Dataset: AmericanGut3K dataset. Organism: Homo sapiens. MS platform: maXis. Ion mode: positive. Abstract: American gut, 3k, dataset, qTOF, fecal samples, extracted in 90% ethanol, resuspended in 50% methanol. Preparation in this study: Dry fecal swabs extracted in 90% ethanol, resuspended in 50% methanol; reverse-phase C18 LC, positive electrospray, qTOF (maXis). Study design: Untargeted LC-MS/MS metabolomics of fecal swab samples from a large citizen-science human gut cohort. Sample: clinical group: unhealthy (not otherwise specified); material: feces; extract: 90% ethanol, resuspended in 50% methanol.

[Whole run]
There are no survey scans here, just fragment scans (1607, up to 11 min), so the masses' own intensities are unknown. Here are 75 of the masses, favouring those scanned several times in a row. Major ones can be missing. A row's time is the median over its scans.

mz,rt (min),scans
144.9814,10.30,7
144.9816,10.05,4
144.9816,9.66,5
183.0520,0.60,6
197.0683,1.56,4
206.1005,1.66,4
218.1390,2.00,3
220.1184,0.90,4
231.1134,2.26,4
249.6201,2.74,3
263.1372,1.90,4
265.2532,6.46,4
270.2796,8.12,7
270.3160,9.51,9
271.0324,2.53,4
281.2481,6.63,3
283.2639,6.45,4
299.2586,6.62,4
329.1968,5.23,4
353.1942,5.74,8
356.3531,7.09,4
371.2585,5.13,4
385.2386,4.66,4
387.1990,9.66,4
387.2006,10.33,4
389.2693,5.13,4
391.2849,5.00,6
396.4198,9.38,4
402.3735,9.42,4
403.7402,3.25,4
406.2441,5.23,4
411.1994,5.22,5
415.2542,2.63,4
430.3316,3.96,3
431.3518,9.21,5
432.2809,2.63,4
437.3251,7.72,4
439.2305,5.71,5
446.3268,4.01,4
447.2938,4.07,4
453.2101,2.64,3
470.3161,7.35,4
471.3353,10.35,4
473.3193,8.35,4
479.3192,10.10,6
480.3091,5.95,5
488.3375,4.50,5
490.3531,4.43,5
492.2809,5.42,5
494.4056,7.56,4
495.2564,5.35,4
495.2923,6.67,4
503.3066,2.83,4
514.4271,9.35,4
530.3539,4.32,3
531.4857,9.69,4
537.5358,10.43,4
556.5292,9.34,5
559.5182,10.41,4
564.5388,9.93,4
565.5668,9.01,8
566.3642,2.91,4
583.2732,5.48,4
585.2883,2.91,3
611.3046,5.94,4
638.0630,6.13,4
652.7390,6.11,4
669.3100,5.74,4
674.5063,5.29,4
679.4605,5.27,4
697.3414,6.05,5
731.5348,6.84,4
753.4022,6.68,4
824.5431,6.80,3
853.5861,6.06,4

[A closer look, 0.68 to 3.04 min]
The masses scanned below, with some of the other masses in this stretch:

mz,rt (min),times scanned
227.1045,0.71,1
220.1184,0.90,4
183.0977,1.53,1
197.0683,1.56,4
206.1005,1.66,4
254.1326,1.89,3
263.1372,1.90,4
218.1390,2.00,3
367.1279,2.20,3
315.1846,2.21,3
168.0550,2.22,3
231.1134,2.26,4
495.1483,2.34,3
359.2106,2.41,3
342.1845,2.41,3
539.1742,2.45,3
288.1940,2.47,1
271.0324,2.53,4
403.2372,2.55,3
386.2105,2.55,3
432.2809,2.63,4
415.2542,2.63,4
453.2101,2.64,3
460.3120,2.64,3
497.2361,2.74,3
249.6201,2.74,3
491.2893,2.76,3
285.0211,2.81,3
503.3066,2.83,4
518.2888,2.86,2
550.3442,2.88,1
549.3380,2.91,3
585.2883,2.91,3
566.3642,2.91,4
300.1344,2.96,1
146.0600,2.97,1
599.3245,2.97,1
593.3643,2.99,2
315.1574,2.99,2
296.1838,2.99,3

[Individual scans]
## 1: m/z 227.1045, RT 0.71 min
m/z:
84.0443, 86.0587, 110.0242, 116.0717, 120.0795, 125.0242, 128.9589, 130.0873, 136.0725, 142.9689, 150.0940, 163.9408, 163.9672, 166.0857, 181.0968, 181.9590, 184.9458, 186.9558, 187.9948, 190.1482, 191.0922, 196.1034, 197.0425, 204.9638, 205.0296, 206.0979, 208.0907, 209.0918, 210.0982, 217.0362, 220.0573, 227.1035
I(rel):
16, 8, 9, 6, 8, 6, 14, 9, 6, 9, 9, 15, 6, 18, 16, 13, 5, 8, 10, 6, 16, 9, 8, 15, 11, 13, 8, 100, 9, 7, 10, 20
Fragments with one fitting formula: 110.0242 C5H4NO2+, 84.0443 C4H6NO+. Commonly read as 84.0443 (glutamate or glutamine fragment), though other structures fit.

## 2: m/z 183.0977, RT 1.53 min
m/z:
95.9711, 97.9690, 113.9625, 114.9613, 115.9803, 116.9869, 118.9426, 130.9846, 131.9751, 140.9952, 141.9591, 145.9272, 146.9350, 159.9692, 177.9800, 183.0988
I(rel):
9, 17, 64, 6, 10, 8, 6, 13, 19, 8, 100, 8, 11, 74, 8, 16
Reads as inorganic or metal-containing ion. Estimated probability 0.80.

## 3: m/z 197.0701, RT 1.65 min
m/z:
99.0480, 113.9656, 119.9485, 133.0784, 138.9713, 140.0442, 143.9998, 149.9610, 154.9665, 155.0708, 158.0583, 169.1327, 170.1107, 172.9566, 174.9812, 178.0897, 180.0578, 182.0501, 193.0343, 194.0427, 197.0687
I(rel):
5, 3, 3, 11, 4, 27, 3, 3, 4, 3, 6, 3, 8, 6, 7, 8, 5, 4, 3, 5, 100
Fragments with one fitting formula: 155.0708 C8H11O3+.

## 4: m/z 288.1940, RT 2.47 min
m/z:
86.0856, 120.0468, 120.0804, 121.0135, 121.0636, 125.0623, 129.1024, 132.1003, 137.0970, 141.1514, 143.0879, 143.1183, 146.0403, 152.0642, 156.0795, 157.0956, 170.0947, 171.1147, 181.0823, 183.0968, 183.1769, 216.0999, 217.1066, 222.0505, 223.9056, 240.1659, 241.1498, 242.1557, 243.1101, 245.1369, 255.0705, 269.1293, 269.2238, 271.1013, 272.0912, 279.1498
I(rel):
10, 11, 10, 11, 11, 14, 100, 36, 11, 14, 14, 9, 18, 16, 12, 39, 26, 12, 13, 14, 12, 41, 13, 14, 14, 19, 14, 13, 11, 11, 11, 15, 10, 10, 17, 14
Fragments with one fitting formula: 143.1183 C7H15N2O+, 120.0804 C8H10N+.

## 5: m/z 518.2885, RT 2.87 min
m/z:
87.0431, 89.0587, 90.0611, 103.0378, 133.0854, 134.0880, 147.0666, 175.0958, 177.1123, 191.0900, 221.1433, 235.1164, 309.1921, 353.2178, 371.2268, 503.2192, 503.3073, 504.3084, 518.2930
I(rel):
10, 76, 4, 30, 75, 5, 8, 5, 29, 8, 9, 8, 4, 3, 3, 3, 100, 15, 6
Fragments with one fitting formula: 103.0378 C4H7O3+, 89.0587 C4H9O2+, 87.0431 C4H7O2+. Commonly read as 89.0587 (polyethylene glycol unit), though other structures fit.

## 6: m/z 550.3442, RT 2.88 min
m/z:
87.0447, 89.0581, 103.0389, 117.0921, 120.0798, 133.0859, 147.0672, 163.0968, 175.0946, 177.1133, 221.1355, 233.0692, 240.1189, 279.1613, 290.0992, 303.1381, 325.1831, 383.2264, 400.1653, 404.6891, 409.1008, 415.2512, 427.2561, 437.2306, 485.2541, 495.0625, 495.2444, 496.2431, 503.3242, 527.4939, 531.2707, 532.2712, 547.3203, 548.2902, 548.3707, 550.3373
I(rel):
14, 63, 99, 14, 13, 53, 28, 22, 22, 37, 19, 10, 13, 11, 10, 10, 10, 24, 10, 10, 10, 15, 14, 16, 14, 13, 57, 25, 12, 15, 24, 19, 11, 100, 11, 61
Fragments with one fitting formula: 133.0859 C6H13O3+, 120.0798 C8H10N+, 103.0389 C4H7O3+, 87.0447 C4H7O2+. Commonly read as 133.0859 (polyethylene glycol unit), though other structures fit.

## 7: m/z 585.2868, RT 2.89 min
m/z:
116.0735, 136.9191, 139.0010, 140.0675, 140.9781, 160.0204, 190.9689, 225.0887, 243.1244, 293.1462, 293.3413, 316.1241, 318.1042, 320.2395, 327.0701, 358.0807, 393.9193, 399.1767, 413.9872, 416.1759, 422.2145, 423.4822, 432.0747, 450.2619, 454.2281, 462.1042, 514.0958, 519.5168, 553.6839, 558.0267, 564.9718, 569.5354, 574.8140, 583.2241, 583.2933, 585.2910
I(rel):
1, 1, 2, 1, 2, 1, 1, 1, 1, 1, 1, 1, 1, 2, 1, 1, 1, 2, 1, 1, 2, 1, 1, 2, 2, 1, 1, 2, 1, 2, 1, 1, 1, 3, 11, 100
Best ion formula, uncertain: C24H50KO13+. A better scan would help confirm this.

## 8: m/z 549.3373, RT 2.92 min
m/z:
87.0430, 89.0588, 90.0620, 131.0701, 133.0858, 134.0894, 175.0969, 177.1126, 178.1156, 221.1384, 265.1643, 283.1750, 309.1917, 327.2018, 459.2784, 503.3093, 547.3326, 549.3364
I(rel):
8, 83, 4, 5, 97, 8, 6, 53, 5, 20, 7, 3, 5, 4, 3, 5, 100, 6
Fragments with one fitting formula: 89.0588 C4H9O2+, 87.0430 C4H7O2+. Commonly read as 89.0588 (polyethylene glycol unit), though other structures fit.

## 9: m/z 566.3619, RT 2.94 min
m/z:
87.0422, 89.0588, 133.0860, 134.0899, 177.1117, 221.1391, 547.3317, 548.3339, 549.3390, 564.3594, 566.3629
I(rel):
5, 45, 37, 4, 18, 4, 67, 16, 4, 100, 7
Fragments with one fitting formula: 133.0860 C6H13O3+, 89.0588 C4H9O2+. Commonly read as 133.0860 (polyethylene glycol unit), 89.0588 (polyethylene glycol unit), though other structures fit.

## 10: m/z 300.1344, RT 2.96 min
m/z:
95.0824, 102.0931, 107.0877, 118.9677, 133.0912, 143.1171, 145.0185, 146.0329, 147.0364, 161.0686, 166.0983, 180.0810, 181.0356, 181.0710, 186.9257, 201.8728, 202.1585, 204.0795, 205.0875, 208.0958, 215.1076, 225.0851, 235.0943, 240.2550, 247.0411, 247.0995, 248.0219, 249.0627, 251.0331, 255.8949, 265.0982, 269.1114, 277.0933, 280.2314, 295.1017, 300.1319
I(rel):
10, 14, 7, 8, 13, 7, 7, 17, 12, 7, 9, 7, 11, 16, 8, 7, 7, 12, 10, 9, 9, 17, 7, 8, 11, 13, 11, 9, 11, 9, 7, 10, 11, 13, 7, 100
Ion formula C16H18N3O3+; adduct and structure open. A better scan would help confirm this. Some main peaks are unassigned, so the spectrum may be mixed.

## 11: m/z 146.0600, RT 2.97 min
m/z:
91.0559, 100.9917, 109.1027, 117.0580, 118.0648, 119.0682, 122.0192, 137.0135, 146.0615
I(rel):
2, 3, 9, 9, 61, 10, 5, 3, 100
Precursor loses CO to 118.0648. Fragments with one fitting formula: 118.0648 C8H8N+. Formula candidates: C9H8NO+ 0.90.

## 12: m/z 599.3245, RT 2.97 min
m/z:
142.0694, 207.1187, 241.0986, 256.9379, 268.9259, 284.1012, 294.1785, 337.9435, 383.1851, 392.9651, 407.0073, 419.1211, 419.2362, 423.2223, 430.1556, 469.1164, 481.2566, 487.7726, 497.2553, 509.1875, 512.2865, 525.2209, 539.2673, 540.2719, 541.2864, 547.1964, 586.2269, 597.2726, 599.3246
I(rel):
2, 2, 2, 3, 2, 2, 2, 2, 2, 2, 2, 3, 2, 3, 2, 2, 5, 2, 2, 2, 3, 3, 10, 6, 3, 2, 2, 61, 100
Best ion formula, uncertain: C25H52NaO14+. Another ion of the same compound would help confirm this.

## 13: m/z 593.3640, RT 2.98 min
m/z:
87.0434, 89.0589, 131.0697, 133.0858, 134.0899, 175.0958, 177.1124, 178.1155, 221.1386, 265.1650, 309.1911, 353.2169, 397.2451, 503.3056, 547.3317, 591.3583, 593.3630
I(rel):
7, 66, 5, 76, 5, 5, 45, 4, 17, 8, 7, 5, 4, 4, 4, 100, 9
Fragments with one fitting formula: 89.0589 C4H9O2+, 87.0434 C4H7O2+. Commonly read as 89.0589 (polyethylene glycol unit), though other structures fit.

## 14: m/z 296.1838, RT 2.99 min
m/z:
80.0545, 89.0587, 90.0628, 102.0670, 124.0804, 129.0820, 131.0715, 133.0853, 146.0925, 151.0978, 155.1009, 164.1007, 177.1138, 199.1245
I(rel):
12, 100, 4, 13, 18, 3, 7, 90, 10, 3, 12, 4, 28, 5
Best ion formula, uncertain: C16H26NO4+. A better scan would help confirm this. Estimated probability 0.66.

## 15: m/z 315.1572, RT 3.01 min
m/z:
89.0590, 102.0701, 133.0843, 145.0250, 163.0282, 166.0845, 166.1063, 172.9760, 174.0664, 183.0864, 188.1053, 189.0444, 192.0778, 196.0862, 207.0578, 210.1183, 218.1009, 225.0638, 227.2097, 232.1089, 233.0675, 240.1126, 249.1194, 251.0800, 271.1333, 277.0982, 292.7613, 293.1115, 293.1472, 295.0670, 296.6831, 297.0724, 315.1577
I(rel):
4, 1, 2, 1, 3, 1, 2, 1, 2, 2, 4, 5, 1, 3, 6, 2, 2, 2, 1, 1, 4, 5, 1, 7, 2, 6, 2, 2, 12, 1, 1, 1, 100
Best ion formula, uncertain: C19H23O4+. A better scan would help confirm this.

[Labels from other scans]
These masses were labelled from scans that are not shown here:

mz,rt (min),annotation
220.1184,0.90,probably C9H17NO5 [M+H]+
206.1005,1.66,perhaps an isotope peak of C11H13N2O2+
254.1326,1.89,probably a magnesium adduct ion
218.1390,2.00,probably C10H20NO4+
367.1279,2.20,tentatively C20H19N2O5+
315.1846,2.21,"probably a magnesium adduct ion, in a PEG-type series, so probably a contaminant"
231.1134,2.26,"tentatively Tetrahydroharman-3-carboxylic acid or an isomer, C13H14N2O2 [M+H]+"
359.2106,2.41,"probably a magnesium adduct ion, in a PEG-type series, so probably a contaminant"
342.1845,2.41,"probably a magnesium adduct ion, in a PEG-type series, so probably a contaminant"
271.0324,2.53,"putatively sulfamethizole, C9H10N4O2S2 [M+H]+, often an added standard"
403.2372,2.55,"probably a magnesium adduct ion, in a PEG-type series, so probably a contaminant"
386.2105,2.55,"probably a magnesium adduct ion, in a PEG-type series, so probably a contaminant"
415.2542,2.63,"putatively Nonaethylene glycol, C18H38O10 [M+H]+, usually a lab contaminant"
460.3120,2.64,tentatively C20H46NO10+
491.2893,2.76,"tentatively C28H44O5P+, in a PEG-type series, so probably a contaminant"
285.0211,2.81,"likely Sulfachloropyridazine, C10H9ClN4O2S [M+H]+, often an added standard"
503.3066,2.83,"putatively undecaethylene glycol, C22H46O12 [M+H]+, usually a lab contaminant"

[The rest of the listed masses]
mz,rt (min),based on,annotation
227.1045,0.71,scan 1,unknown
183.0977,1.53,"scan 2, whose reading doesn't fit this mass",unknown
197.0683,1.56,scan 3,unknown
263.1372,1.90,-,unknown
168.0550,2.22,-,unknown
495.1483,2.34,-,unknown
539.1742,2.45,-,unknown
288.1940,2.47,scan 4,unknown
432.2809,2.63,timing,"probably [M+NH4]+ of the molecule that gives 415.2542 (putatively Nonaethylene glycol), usually a lab contaminant"
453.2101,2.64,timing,"probably [M+K]+ of the molecule that gives 415.2542 (putatively Nonaethylene glycol), usually a lab contaminant"
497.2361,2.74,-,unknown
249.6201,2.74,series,"likely a PEG-type polymer or detergent, one of a series 44.026 Da apart in neutral mass"
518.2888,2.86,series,"likely a PEG-type polymer or detergent, one of a series 44.026 Da apart in neutral mass"
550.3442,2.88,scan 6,unknown
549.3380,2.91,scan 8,unknown
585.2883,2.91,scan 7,tentatively C24H50KO13+
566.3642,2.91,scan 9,unknown
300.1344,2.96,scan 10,probably C16H18N3O3+ (the spectrum may be mixed)
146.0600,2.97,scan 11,unknown
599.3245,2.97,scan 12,tentatively C25H52NaO14+
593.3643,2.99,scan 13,unknown
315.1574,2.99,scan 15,tentatively C19H23O4+
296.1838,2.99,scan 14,tentatively C16H26NO4+

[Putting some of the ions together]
- At 2.63 min, 3 masses probably come from one molecule, putatively Nonaethylene glycol (C18H38O10), usually a lab contaminant: 415.2542 [M+H]+, 432.2809 [M+NH4]+ and 453.2101 [M+K]+.